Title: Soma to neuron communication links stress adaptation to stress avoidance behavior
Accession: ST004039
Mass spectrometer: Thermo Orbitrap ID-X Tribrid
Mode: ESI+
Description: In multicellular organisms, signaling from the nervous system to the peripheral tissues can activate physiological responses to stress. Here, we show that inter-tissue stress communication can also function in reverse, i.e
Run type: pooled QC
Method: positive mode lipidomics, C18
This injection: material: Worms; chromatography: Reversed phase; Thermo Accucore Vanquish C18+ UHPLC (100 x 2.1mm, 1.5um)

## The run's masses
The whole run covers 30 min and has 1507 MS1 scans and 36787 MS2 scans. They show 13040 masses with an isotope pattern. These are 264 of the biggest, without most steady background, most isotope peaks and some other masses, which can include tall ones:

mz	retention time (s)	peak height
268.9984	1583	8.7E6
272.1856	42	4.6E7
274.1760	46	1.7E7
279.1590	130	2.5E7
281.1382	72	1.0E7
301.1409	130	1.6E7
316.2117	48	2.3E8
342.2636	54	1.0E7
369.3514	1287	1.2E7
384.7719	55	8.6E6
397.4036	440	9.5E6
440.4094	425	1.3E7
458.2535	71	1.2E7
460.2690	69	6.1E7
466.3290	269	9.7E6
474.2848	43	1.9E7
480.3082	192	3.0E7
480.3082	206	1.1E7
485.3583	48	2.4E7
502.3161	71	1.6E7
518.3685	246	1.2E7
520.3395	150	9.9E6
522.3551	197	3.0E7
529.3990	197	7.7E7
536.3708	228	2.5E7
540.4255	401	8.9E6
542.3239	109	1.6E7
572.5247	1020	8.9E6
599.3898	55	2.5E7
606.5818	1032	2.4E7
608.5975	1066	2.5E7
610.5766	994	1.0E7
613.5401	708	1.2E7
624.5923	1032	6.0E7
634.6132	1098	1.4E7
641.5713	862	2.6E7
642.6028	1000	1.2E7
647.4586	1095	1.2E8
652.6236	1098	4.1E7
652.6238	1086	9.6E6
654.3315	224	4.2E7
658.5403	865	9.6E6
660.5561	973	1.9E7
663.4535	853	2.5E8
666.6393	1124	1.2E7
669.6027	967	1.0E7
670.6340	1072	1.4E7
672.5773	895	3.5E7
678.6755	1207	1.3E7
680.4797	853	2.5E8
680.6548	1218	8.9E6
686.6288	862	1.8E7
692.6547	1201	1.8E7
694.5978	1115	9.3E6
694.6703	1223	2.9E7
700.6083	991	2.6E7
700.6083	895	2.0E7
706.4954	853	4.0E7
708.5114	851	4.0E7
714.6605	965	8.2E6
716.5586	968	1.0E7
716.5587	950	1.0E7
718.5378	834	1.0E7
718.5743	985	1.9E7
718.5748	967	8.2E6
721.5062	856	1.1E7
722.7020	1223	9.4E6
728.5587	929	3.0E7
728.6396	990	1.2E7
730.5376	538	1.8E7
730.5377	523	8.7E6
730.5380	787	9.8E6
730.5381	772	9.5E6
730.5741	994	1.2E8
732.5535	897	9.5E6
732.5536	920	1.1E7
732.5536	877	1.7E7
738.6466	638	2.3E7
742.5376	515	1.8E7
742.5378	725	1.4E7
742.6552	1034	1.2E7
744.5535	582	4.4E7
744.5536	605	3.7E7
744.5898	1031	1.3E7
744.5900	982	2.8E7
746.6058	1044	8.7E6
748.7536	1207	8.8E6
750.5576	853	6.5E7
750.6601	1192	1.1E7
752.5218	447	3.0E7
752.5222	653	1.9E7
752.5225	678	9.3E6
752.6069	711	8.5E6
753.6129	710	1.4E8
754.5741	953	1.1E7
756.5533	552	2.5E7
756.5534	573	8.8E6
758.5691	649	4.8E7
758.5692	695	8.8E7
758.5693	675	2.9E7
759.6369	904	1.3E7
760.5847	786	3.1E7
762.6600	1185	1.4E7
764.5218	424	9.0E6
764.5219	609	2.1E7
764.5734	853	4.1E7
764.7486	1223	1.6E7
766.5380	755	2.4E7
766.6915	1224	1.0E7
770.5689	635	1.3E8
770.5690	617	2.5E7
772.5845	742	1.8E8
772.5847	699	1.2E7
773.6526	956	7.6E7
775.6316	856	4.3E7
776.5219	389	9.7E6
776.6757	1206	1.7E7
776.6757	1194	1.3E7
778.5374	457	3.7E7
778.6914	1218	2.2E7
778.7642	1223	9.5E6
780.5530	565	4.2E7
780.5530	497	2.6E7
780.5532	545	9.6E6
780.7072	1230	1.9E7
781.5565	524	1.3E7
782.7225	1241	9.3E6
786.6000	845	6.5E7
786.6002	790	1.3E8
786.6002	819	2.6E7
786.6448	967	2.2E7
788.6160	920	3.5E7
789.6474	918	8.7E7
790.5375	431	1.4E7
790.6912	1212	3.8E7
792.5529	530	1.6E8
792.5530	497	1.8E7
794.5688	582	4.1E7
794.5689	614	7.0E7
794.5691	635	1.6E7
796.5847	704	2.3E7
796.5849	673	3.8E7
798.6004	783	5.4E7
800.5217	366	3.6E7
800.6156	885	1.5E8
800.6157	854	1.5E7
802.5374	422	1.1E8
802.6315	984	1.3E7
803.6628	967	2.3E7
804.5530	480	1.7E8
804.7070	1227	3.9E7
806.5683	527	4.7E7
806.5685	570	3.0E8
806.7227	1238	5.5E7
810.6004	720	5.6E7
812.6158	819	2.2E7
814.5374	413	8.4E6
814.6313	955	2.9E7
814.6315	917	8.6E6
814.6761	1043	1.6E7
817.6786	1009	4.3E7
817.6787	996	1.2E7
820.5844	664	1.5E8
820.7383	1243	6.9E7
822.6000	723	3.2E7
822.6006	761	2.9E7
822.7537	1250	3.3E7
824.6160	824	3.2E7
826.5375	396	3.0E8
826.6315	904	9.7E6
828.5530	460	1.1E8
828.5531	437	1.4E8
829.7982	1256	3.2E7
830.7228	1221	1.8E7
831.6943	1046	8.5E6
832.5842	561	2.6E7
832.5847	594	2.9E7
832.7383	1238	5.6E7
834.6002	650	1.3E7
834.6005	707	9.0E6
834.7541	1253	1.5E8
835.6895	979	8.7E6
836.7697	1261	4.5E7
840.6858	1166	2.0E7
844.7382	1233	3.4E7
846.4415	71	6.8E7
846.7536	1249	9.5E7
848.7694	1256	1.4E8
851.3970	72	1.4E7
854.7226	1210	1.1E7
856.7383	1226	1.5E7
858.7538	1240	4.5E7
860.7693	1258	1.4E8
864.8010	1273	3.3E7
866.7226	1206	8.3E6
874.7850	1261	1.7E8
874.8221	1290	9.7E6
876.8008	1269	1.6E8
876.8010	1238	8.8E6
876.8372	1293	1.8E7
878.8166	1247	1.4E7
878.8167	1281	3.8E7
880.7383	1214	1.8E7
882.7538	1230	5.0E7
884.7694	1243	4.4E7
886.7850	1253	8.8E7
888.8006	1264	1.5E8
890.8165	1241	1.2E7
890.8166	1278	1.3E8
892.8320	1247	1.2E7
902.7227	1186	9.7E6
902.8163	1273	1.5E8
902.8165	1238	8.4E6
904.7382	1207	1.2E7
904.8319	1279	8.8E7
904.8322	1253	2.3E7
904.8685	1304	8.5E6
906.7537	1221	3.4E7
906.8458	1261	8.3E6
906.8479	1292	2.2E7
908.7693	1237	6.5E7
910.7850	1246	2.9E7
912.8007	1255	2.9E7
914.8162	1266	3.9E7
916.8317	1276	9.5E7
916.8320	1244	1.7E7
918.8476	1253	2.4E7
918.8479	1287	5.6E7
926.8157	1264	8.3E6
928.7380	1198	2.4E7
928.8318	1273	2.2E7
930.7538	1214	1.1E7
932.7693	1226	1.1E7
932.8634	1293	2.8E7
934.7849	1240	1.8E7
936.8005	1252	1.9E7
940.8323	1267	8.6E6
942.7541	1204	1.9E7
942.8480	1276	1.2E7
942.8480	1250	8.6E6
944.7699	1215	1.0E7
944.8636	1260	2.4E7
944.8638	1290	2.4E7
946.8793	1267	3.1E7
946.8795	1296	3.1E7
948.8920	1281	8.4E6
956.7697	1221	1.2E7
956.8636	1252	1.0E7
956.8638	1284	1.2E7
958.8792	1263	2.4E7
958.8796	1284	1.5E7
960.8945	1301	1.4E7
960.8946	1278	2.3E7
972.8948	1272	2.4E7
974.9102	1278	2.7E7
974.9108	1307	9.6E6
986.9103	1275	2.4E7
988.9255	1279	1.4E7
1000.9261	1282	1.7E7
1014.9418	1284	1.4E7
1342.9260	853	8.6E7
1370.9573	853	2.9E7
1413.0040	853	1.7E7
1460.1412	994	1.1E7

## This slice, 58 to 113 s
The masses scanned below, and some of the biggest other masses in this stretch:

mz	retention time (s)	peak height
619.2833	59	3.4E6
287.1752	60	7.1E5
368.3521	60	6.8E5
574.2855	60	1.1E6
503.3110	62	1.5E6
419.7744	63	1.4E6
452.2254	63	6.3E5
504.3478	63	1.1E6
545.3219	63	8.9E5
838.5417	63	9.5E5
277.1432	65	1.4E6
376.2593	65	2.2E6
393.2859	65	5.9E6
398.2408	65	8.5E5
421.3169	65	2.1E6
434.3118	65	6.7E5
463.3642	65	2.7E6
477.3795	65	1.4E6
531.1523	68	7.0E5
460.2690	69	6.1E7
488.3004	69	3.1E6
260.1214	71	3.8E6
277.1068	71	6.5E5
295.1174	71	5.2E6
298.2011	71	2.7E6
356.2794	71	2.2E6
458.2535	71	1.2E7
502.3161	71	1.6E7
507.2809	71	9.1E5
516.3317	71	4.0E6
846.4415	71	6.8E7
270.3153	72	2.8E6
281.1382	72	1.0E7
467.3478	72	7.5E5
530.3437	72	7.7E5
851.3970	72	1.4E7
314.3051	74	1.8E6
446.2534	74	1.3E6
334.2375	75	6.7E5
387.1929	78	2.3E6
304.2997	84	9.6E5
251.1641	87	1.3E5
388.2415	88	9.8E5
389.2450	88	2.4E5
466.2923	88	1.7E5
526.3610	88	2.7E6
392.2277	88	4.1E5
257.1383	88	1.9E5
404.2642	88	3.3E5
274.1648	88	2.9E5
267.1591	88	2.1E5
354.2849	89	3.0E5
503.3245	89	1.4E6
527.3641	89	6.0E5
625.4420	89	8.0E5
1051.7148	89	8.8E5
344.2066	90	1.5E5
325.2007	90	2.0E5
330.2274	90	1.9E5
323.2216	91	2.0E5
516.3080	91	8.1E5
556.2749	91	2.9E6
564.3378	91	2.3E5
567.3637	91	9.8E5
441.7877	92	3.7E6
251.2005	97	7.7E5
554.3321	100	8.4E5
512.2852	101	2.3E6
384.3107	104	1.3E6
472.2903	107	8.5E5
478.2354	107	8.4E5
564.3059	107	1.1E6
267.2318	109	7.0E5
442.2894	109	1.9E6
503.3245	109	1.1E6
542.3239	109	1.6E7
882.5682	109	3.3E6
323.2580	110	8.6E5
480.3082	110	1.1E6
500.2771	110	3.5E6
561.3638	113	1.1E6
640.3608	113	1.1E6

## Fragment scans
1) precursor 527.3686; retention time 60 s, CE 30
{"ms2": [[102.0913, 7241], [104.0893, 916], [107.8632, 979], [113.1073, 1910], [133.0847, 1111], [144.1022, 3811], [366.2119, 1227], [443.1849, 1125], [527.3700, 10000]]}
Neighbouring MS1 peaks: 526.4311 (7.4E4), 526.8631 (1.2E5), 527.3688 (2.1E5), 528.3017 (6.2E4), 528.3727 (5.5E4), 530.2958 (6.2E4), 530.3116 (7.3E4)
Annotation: Ion formula probably C28H51N2O7+.
Assigned peaks:
  527.3700: C28H51N2O7+ (precursor)
  144.1022: C7H14NO2+
  113.1073: C6H13N2+
  102.0913: C5H12NO+

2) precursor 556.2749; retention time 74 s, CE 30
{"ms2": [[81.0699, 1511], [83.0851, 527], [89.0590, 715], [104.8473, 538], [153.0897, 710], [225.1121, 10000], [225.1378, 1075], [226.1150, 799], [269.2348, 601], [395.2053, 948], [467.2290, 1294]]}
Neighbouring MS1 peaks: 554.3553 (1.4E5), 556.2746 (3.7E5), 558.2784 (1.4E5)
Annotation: Ion C27H42NO11+, likely [M+NH4]+ of C27H38O11; structure open. Likely class: Carboxylic acids and derivatives.
Structure candidates for C27H38O11 [M+NH4]+, most likely first:
  C=CC(=O)OCC(CC)(COCCC(=O)OCC(CC)(COC(=O)C=C)COC(=O)C=C)COC(=O)C=C (46%)
  C=CC(=O)OCCC(=O)OCC(CC)(COCC(CC)(COC(=O)C=C)COC(=O)C=C)COC(=O)C=C (in silico) (4%)
  not listed (50%)
Assigned peaks:
  467.2290: C27H33NO6+•
  395.2053: C21H31O7+
  225.1121: C12H17O4+
  89.0590: C4H9O2+
  83.0851: C6H11+
  81.0699: C6H9+

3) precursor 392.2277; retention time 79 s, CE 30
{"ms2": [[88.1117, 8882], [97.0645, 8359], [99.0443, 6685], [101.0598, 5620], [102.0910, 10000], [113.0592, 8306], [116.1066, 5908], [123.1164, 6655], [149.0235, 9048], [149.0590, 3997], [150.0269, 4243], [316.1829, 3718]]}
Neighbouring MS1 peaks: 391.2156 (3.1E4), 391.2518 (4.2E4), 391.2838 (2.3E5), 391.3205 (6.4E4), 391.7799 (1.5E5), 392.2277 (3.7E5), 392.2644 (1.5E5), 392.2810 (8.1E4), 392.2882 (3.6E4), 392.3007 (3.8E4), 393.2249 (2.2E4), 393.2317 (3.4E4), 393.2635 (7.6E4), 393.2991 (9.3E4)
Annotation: Ion formula probably C18H34NO8+. The spectrum may be mixed.
Assigned peaks:
  149.0590: C9H9O2+
  149.0235: C8H5O3+
  123.1164: C9H15+
  116.1066: C6H14NO+
  113.0592: C6H9O2+
  102.0910: C5H12NO+
  101.0598: C5H9O2+
  99.0443: C5H7O2+
  97.0645: C6H9O+
  88.1117: C5H14N+

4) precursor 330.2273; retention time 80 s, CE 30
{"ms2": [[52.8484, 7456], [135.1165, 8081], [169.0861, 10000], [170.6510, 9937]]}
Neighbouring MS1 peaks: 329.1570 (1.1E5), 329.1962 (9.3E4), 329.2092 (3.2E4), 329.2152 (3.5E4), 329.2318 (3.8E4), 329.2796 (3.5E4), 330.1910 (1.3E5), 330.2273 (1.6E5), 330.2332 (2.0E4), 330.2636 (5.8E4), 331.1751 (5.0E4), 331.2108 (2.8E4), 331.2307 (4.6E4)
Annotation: The ion is C17H32NO5+. This scan alone may not settle the call. The spectrum may be mixed.
Assigned peaks:
  169.0861: C9H13O3+
  135.1165: C10H15+

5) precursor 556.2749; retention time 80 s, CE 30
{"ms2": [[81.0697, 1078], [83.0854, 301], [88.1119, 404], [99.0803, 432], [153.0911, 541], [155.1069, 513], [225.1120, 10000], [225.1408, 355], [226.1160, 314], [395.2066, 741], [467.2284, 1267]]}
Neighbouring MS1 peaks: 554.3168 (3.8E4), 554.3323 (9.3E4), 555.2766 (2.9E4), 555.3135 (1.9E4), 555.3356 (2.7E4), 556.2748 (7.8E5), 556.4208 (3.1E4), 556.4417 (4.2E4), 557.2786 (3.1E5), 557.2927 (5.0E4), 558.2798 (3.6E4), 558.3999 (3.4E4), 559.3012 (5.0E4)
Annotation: Ion C27H42NO11+, likely [M+NH4]+ of C27H38O11; structure open. Likely class: Carboxylic acids and derivatives.
Structure candidates for C27H38O11 [M+NH4]+, most likely first:
  C=CC(=O)OCC(CC)(COCCC(=O)OCC(CC)(COC(=O)C=C)COC(=O)C=C)COC(=O)C=C (46%)
  C=CC(=O)OCCC(=O)OCC(CC)(COCC(CC)(COC(=O)C=C)COC(=O)C=C)COC(=O)C=C (in silico) (4%)
  not listed (50%)
Assigned peaks:
  467.2284: C27H33NO6+•
  395.2066: C21H31O7+
  225.1120: C12H17O4+
  155.1069: C9H15O2+
  153.0911: C9H13O2+
  99.0803: C6H11O+
  81.0697: C6H9+

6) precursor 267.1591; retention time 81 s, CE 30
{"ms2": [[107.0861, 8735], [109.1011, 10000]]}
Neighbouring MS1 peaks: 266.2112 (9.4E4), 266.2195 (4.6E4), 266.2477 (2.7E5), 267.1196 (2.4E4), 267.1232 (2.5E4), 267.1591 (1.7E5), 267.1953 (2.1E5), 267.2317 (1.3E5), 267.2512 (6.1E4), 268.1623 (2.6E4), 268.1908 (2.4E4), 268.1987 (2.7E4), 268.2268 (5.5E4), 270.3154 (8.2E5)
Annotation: Ion formula probably C15H23O4+. This scan alone may not settle the call. The spectrum may be mixed.
Assigned peaks:
  109.1011: C8H13+
  107.0861: C8H11+

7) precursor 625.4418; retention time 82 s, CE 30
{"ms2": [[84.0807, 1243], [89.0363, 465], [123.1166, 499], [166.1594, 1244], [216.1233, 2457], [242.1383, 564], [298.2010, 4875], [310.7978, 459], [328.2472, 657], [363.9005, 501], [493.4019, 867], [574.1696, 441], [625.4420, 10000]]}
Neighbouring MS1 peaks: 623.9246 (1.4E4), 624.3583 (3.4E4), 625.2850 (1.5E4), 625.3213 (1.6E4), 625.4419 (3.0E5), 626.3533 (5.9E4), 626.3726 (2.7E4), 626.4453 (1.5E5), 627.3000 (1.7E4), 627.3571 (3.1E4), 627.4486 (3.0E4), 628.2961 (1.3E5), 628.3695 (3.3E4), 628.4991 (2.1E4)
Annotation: Fragments with one fitting formula: 123.1166 C9H15+, 84.0807 C5H10N+. Commonly read as 84.0807 (lysine or pipecolate immonium), though other structures fit. Formula: undetermined. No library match.

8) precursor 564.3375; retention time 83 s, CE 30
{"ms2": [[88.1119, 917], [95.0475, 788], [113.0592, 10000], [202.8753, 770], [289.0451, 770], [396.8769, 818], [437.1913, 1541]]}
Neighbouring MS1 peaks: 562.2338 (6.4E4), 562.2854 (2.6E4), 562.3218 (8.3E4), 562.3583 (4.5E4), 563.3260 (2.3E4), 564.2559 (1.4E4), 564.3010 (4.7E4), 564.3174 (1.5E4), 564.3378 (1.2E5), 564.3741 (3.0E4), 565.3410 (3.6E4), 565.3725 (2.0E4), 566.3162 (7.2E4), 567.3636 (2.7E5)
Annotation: Ion formula probably C27H50NO11+. This scan alone may not settle the call.
Assigned peaks:
  113.0592: C6H9O2+
  88.1119: C5H14N+

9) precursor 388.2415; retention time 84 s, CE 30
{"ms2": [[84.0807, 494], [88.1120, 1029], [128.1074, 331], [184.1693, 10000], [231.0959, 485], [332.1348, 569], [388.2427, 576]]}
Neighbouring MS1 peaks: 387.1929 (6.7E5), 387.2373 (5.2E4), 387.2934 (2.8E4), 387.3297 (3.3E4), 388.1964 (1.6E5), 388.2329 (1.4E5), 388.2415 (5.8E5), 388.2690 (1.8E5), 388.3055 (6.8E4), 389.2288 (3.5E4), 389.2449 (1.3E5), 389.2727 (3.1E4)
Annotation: Ranked ion formulas (unconfirmed): C22H34N3OS+ 0.82. Top candidate: [M+H]+ of C22H33N3OS. If C22H34N3OS+: peaks explained: 184.1693 C11H22NO+, 88.1120 C5H14N+, 84.0807 C5H10N+. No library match. The spectrum may be mixed.

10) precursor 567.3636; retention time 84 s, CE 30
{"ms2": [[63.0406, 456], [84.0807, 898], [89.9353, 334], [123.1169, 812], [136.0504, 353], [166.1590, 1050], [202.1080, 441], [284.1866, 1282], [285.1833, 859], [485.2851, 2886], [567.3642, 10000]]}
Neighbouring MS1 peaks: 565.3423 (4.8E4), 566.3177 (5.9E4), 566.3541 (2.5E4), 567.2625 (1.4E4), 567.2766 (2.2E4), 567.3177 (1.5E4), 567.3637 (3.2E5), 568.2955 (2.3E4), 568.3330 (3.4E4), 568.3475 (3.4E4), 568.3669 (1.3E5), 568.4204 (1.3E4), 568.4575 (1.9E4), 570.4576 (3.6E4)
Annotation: Fragments with one fitting formula: 166.1590 C11H20N+, 123.1169 C9H15+, 84.0807 C5H10N+. Commonly read as 84.0807 (lysine or pipecolate immonium), though other structures fit. Formula: undetermined. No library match.

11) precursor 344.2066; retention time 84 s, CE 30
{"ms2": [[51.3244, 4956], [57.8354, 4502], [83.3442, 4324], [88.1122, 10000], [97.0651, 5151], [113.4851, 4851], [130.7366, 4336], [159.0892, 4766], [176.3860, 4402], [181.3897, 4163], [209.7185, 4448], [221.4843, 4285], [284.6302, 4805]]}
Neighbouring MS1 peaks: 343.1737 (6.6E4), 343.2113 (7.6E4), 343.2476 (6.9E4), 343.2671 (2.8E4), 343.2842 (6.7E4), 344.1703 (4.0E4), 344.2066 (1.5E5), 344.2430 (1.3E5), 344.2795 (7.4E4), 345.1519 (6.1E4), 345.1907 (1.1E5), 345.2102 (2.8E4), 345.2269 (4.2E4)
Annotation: Ion formula probably C17H30NO6+. This scan alone may not settle the call. Much of the strong signal is not assigned to this ion. The spectrum may be mixed.

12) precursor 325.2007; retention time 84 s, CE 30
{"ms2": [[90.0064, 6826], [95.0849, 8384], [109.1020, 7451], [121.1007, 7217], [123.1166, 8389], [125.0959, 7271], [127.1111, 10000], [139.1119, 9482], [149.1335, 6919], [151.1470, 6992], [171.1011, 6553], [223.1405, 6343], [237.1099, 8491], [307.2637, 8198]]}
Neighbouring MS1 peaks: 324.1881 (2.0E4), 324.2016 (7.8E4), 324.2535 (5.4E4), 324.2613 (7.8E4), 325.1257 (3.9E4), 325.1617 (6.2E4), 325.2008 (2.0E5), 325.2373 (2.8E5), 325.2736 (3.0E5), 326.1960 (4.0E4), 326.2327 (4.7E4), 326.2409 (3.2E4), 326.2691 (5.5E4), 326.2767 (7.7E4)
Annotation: Ion C18H29O5+, likely [M+H]+ of C18H28O5; structure open. This scan alone may not settle the call. The spectrum may be mixed.
Structure candidates for C18H28O5 [M+H]+, most likely first:
  Hymeglusin, CC(=CC(=O)O)C=C(C)CC(C)CCCCC1OC(=O)C1CO (21%)
  CC(C)=CCCC(C)=CCCC(C)=CCOC(C(=O)O)C(=O)O (5%)
  CC1CCC(O)(C(C)C)C2C=C(COC(=O)CC(=O)O)CCC12 (3%)
  not listed (71%)
Assigned peaks:
  171.1011: C9H15O3+
  151.1470: C11H19+
  139.1119: C9H15O+
  127.1111: C8H15O+
  125.0959: C8H13O+
  123.1166: C9H15+
  121.1007: C9H13+
  95.0849: C7H11+

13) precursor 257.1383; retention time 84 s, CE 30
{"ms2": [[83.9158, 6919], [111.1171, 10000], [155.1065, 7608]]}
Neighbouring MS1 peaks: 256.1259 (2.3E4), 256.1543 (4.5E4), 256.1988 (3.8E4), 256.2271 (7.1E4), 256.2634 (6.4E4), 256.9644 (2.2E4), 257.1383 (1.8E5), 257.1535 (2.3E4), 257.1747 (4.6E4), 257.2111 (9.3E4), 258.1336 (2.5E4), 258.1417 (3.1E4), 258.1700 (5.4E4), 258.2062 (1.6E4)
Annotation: Ion formula probably C13H21O5+. This scan alone may not settle the call. The spectrum may be mixed.
Assigned peaks:
  155.1065: C9H15O2+
  111.1171: C8H15+

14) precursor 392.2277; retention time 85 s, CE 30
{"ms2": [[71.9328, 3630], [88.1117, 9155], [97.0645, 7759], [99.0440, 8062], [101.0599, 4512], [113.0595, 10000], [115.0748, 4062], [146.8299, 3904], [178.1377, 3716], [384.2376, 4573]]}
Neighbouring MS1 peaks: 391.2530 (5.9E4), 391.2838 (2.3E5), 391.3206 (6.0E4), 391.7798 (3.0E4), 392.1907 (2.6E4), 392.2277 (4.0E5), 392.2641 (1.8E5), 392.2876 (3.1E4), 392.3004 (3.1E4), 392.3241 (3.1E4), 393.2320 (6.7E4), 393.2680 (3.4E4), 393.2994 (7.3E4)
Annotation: Ion formula probably C18H34NO8+. This scan alone may not settle the call.
Assigned peaks:
  115.0748: C6H11O2+
  113.0595: C6H9O2+
  101.0599: C5H9O2+
  99.0440: C5H7O2+
  97.0645: C6H9O+
  88.1117: C5H14N+

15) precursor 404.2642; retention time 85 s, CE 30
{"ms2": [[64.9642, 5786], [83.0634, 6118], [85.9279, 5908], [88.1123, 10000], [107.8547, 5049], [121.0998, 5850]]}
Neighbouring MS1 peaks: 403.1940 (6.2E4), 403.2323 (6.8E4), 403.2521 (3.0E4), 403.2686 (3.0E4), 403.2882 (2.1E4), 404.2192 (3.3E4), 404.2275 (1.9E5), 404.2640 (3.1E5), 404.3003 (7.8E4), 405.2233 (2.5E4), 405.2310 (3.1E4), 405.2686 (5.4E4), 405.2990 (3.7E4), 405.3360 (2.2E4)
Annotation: Ion formula probably C20H38NO7+. This scan alone may not settle the call. Much of the strong signal is not assigned to this ion. The spectrum may be mixed.

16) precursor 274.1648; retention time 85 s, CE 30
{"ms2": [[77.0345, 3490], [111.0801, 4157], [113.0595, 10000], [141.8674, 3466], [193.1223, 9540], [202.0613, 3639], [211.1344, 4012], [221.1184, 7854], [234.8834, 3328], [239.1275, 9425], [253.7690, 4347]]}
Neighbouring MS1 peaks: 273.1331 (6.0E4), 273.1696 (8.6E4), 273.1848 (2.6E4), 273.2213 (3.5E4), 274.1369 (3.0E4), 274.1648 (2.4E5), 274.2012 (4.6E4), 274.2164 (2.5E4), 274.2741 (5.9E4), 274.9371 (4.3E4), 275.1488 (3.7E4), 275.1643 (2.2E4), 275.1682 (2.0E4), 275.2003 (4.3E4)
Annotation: Ion formula probably C13H24NO5+. This scan alone may not settle the call.
Assigned peaks:
  239.1275: C13H19O4+
  193.1223: C12H17O2+
  113.0595: C6H9O2+
  111.0801: C7H11O+

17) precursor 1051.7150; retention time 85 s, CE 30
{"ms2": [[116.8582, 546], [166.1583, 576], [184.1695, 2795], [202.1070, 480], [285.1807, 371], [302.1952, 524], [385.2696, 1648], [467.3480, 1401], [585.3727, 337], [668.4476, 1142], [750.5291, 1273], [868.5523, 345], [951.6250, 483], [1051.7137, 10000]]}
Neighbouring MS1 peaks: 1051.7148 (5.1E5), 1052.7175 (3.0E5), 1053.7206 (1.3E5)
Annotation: Fragments with one fitting formula: 166.1583 C11H20N+. Formula: undetermined. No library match.

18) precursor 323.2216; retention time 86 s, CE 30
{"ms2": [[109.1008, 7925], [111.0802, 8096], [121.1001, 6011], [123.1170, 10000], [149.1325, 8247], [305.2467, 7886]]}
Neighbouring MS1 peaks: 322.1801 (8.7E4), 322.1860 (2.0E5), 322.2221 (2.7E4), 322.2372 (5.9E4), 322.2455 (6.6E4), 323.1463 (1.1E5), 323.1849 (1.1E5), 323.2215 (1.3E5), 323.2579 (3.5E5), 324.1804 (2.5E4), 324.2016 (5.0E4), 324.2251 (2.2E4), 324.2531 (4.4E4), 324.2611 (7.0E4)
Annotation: Ion formula probably C19H31O4+. The spectrum may be mixed.
Structure candidates for C19H30O4 [M+H]+, most likely first:
  CC(C)=CCCC(C)=CCCC(C)=CCOC(=O)CCC(=O)O (22%)
  not listed (78%)
Assigned peaks:
  149.1325: C11H17+
  123.1170: C9H15+
  121.1001: C9H13+
  111.0802: C7H11O+
  109.1008: C8H13+

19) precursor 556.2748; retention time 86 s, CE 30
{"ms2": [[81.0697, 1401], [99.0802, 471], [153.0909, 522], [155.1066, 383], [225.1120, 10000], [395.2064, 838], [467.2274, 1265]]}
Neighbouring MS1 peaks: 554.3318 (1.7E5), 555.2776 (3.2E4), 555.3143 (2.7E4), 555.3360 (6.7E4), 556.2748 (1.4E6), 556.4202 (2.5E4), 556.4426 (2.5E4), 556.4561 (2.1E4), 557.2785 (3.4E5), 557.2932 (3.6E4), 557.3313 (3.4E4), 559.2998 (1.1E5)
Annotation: Ion C27H42NO11+, likely [M+NH4]+ of C27H38O11; structure open. Likely class: Carboxylic acids and derivatives.
Structure candidates for C27H38O11 [M+NH4]+, most likely first:
  C=CC(=O)OCC(CC)(COCCC(=O)OCC(CC)(COC(=O)C=C)COC(=O)C=C)COC(=O)C=C (46%)
  C=CC(=O)OCCC(=O)OCC(CC)(COCC(CC)(COC(=O)C=C)COC(=O)C=C)COC(=O)C=C (in silico) (4%)
  not listed (50%)
Assigned peaks:
  467.2274: C24H35O9+
  395.2064: C21H31O7+
  225.1120: C12H17O4+
  153.0909: C9H13O2+
  99.0802: C6H11O+
  81.0697: C6H9+

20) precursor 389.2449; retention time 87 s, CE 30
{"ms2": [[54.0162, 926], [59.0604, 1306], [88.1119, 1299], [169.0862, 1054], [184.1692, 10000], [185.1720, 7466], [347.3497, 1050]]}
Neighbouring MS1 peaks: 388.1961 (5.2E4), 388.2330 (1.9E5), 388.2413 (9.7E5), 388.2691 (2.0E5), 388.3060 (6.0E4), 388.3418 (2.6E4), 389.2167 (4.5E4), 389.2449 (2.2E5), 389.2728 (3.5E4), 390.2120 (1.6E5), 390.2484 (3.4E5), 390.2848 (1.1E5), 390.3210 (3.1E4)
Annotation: Fragments with one fitting formula: 88.1119 C5H14N+, 59.0604 C2H7N2+. Formula: undetermined. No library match.

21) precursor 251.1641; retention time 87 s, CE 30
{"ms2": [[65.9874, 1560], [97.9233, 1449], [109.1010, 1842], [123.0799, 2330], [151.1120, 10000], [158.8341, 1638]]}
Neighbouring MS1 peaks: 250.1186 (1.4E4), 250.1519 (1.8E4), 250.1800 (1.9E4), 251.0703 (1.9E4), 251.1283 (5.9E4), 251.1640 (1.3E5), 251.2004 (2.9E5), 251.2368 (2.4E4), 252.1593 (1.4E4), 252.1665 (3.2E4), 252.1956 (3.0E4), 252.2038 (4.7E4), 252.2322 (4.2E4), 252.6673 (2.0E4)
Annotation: The ion is C15H23O3+.
Assigned peaks:
  151.1120: C10H15O+
  123.0799: C8H11O+
  109.1010: C8H13+

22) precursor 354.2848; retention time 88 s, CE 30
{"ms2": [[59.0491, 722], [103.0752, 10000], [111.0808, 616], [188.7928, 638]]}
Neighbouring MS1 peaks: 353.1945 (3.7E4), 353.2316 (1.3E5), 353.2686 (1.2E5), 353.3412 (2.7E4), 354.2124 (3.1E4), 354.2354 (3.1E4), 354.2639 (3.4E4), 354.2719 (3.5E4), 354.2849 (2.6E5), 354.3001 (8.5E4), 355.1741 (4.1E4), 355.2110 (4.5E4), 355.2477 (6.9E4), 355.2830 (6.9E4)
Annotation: Ion C17H40NO6+, likely [M+NH4]+ of C17H36O6; structure open. Likely class: Organooxygen compounds. This scan alone may not settle the call. The spectrum may be mixed.
Structure candidates for C17H36O6 [M+NH4]+, most likely first:
  CCCCOCCOCCOCOCCOCCOCCCC (38%)
  not listed (62%)
Assigned peaks:
  111.0808: C7H11O+
  103.0752: C5H11O2+
  59.0491: C3H7O+

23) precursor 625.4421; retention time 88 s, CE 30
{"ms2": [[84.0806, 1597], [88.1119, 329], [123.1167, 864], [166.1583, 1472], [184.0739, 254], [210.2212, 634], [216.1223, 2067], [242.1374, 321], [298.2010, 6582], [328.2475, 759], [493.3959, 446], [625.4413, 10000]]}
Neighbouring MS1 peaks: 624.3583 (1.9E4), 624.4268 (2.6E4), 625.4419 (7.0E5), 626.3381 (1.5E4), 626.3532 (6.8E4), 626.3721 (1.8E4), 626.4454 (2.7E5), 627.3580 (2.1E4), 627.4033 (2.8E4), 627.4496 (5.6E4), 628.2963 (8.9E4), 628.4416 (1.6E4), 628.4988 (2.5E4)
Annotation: Ranked ion formulas (unconfirmed): C34H61N2O8+ 0.78. If C34H61N2O8+: assigned product ions: 328.2475 C18H34NO4+, 298.2010 C16H28NO4+, 242.1374 C12H20NO4+, 216.1223 C10H18NO4+, 210.2212 C14H28N+, 166.1583 C11H20N+, 123.1167 C9H15+, 88.1119 C5H14N+, 84.0806 C5H10N+. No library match.

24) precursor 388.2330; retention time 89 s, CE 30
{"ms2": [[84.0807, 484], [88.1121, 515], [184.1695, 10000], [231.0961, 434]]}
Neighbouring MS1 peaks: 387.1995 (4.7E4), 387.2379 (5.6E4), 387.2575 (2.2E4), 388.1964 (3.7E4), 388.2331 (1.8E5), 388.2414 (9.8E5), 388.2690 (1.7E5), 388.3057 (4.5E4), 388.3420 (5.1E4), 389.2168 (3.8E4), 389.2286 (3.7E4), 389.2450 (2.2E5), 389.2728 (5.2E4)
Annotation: Ion formula probably C19H34NO7+. This scan alone may not settle the call. The spectrum may be mixed.
Assigned peaks:
  184.1695: C11H22NO+
  88.1121: C5H14N+
  84.0807: C5H10N+

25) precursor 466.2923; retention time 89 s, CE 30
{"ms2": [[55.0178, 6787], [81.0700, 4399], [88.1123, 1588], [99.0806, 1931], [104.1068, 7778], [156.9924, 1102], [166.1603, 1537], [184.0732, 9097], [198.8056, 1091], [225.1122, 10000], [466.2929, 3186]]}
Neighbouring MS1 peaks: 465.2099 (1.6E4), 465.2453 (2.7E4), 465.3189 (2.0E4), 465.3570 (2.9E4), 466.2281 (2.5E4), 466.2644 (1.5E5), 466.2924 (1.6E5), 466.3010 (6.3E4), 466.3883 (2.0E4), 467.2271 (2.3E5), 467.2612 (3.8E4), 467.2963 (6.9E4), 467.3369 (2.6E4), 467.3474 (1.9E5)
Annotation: Tentatively the lipid LPC 14:1 (C22H44NO7P, [M+H]+). The spectrum may be mixed.
Assigned peaks:
  466.2929: C22H45NO7P+ (precursor)
  225.1122: C12H17O4+
  184.0732: C5H15NO4P+
  156.9924: C5H4NO3P+•
  104.1068: C5H14NO+
  99.0806: C6H11O+
  88.1123: C5H14N+
  81.0700: C6H9+
  55.0178: C3H3O+

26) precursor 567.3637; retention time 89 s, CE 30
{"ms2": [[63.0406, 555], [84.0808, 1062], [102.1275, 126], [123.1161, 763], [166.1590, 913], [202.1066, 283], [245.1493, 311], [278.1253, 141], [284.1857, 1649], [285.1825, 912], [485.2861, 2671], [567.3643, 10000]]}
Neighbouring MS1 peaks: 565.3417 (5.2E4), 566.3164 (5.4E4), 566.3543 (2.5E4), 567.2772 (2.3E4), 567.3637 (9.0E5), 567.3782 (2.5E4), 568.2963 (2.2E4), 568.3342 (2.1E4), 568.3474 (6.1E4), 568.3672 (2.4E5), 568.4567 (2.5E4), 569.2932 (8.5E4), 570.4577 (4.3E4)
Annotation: Ion formula probably C30H51N2O8+. This scan alone may not settle the call.
Assigned peaks:
  567.3643: C30H51N2O8+ (precursor)
  485.2861: C24H41N2O8+
  284.1857: C15H26NO4+
  245.1493: C11H21N2O4+
  202.1066: C9H16NO4+
  166.1590: C11H20N+
  123.1161: C9H15+
  102.1275: C6H16N+
  84.0808: C5H10N+

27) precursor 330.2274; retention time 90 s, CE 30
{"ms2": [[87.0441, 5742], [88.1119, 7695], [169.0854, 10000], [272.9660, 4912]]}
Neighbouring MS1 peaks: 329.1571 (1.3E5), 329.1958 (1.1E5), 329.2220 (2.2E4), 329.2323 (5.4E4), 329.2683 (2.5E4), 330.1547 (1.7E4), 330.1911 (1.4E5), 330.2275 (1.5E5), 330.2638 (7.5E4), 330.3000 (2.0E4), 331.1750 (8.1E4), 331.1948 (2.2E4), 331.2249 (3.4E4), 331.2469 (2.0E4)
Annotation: The ion is C17H32NO5+.
Assigned peaks:
  169.0854: C9H13O3+
  88.1119: C5H14N+
  87.0441: C4H7O2+

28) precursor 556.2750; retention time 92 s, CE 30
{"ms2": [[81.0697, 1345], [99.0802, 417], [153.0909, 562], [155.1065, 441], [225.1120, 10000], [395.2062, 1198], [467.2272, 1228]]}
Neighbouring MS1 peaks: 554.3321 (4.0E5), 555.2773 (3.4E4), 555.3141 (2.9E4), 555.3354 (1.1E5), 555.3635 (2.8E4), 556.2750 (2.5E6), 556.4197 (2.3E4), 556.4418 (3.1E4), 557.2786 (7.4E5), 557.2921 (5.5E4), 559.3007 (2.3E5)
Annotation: Ion C27H42NO11+, likely [M+NH4]+ of C27H38O11; structure open. Likely class: Carboxylic acids and derivatives.
Structure candidates for C27H38O11 [M+NH4]+, most likely first:
  C=CC(=O)OCC(CC)(COCCC(=O)OCC(CC)(COC(=O)C=C)COC(=O)C=C)COC(=O)C=C (46%)
  C=CC(=O)OCCC(=O)OCC(CC)(COCC(CC)(COC(=O)C=C)COC(=O)C=C)COC(=O)C=C (in silico) (4%)
  not listed (50%)
Assigned peaks:
  467.2272: C24H35O9+
  395.2062: C21H31O7+
  225.1120: C12H17O4+
  155.1065: C9H15O2+
  153.0909: C9H13O2+
  99.0802: C6H11O+
  81.0697: C6H9+

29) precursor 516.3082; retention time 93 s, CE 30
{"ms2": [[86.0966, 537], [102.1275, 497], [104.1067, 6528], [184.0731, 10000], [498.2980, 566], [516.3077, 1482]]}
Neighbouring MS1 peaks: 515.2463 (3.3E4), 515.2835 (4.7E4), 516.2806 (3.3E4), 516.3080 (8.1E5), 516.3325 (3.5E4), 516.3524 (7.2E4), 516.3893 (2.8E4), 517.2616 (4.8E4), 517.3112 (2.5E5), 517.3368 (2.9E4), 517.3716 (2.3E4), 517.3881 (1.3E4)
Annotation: [M+H]+ of LPC 18:4, C26H46NO7P (rule-based lipid annotation).
Assigned peaks:
  516.3077: C26H47NO7P+ (precursor)
  498.2980: C26H45NO6P+
  184.0731: C5H15NO4P+
  104.1067: C5H14NO+
  102.1275: C6H16N+
  86.0966: C5H12N+

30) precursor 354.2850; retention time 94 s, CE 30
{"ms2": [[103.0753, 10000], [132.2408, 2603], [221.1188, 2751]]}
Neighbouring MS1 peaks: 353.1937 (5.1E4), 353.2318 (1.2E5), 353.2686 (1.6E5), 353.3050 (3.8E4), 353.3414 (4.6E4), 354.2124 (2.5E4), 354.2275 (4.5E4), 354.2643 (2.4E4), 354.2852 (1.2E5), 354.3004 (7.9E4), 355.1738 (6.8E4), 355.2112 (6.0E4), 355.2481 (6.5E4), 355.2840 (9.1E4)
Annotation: Ion C17H40NO6+, likely [M+NH4]+ of C17H36O6; structure open. Likely class: Organooxygen compounds. This scan alone may not settle the call. The spectrum may be mixed.
Structure candidates for C17H36O6 [M+NH4]+, most likely first:
  CCCCOCCOCCOCOCCOCCOCCCC (38%)
  not listed (62%)
Assigned peaks:
  103.0753: C5H11O2+

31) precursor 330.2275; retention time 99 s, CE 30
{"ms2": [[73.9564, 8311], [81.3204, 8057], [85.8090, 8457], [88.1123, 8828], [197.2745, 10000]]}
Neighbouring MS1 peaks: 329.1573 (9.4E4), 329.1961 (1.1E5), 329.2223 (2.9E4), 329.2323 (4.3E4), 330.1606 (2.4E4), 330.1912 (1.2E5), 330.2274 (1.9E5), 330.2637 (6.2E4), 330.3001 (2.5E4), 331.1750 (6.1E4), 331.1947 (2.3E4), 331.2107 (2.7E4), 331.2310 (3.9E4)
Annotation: The ion is C17H32NO5+. This scan alone may not settle the call. Much of the strong signal is not assigned to this ion. The spectrum may be mixed.

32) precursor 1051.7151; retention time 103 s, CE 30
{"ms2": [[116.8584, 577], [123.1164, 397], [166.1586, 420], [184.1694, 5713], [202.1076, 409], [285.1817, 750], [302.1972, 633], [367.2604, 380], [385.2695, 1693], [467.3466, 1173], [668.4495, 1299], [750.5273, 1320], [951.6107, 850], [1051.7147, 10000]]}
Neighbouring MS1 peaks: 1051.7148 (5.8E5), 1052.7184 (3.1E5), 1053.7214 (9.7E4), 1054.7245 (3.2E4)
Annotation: Fragments with one fitting formula: 166.1586 C11H20N+, 123.1164 C9H15+. Formula: undetermined. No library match.

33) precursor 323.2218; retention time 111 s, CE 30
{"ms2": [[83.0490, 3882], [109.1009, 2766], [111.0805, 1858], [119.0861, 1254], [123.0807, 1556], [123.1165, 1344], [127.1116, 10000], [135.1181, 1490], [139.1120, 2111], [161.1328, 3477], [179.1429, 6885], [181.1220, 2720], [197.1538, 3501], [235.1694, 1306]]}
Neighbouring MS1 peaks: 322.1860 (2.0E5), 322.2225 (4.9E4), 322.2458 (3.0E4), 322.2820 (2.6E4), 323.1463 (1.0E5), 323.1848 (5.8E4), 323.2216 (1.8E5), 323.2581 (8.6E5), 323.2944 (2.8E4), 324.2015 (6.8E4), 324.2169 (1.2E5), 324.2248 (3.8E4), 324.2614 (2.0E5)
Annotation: The ion is C19H31O4+.
Assigned peaks:
  235.1694: C15H23O2+
  197.1538: C12H21O2+
  181.1220: C11H17O2+
  179.1429: C12H19O+
  161.1328: C12H17+
  139.1120: C9H15O+
  127.1116: C8H15O+
  123.1165: C9H15+
  123.0807: C8H11O+
  119.0861: C9H11+
  111.0805: C7H11O+
  109.1009: C8H13+
  83.0490: C5H7O+

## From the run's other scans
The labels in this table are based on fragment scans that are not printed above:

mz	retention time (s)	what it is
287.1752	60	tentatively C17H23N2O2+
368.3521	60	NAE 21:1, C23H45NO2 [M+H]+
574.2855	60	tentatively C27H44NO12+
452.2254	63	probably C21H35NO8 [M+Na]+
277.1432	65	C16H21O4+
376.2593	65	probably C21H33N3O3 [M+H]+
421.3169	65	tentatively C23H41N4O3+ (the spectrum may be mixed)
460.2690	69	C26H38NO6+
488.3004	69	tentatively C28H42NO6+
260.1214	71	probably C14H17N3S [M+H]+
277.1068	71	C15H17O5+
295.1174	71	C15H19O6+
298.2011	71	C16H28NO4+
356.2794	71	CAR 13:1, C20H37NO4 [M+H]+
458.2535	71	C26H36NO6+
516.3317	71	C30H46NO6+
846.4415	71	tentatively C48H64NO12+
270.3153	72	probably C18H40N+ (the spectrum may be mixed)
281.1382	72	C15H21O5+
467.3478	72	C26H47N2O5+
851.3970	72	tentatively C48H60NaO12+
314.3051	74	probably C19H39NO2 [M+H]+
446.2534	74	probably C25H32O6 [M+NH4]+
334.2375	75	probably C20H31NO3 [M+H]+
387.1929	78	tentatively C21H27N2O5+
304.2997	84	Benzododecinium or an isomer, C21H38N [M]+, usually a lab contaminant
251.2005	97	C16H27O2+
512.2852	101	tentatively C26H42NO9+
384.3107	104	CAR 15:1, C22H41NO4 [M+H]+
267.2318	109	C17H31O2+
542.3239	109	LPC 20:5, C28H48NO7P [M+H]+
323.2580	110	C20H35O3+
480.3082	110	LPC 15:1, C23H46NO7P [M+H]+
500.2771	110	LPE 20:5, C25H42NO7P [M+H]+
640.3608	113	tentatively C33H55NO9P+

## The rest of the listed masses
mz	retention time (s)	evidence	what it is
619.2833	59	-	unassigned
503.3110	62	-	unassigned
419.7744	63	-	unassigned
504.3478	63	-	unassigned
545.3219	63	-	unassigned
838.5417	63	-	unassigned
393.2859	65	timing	probably [M+NH4]+ of the molecule that gives 376.2593 (C21H33N3O3)
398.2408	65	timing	probably [M+Na]+ of the molecule that gives 376.2593 (C21H33N3O3)
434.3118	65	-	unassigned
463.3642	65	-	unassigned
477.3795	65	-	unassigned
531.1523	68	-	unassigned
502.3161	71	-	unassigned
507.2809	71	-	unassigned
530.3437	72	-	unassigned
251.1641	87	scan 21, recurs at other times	C15H23O3+ (perhaps background, or a peak's tail)
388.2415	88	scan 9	unassigned
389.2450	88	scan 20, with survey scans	probably an isotope peak of 388.2415
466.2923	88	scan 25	tentatively LPC 14:1, C22H44NO7P [M+H]+ (the spectrum may be mixed)
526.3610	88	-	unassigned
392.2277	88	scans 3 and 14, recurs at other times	tentatively C18H34NO8+ (the spectrum may be mixed) (perhaps background, or a peak's tail)
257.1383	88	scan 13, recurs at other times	tentatively C13H21O5+ (the spectrum may be mixed) (perhaps background, or a peak's tail)
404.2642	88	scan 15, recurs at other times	tentatively C20H38NO7+ (the spectrum may be mixed) (perhaps background, or a peak's tail)
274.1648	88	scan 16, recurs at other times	tentatively C13H24NO5+ (perhaps background, or a peak's tail)
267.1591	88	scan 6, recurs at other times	tentatively C15H23O4+ (the spectrum may be mixed) (perhaps background, or a peak's tail)
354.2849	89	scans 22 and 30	probably C17H36O6 [M+NH4]+ (the spectrum may be mixed)
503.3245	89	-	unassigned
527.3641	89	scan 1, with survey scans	probably an isotope peak of 526.3610, and not the ion that its scan alone suggests
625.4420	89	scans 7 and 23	unassigned
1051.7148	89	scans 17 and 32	unassigned
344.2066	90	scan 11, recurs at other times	tentatively C17H30NO6+ (the spectrum may be mixed) (perhaps background, or a peak's tail)
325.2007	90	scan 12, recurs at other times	probably C18H28O5 [M+H]+ (the spectrum may be mixed) (perhaps background, or a peak's tail)
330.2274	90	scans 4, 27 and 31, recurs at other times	probably C17H32NO5+ (the spectrum may be mixed) (perhaps background, or a peak's tail)
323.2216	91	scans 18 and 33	tentatively C19H31O4+ (the spectrum may be mixed)
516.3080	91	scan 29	LPC 18:4, C26H46NO7P [M+H]+
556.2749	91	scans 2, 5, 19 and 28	probably C27H38O11 [M+NH4]+
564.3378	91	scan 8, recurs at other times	tentatively C27H50NO11+ (perhaps background, or a peak's tail)
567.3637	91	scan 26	tentatively C30H51N2O8+
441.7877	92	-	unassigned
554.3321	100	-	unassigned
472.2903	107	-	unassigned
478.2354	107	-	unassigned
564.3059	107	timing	probably [M+Na]+ of the molecule that gives 542.3239 (LPC 20:5)
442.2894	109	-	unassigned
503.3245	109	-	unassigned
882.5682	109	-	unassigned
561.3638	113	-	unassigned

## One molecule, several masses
- At 65 s, 3 masses probably come from one molecule, C21H33N3O3: 376.2593 [M+H]+, 398.2408 [M+Na]+ and 393.2859 [M+NH4]+.
- At 109 s, 2 masses probably come from one molecule, LPC 20:5 (C28H48NO7P): 542.3239 [M+H]+ and 564.3059 [M+Na]+.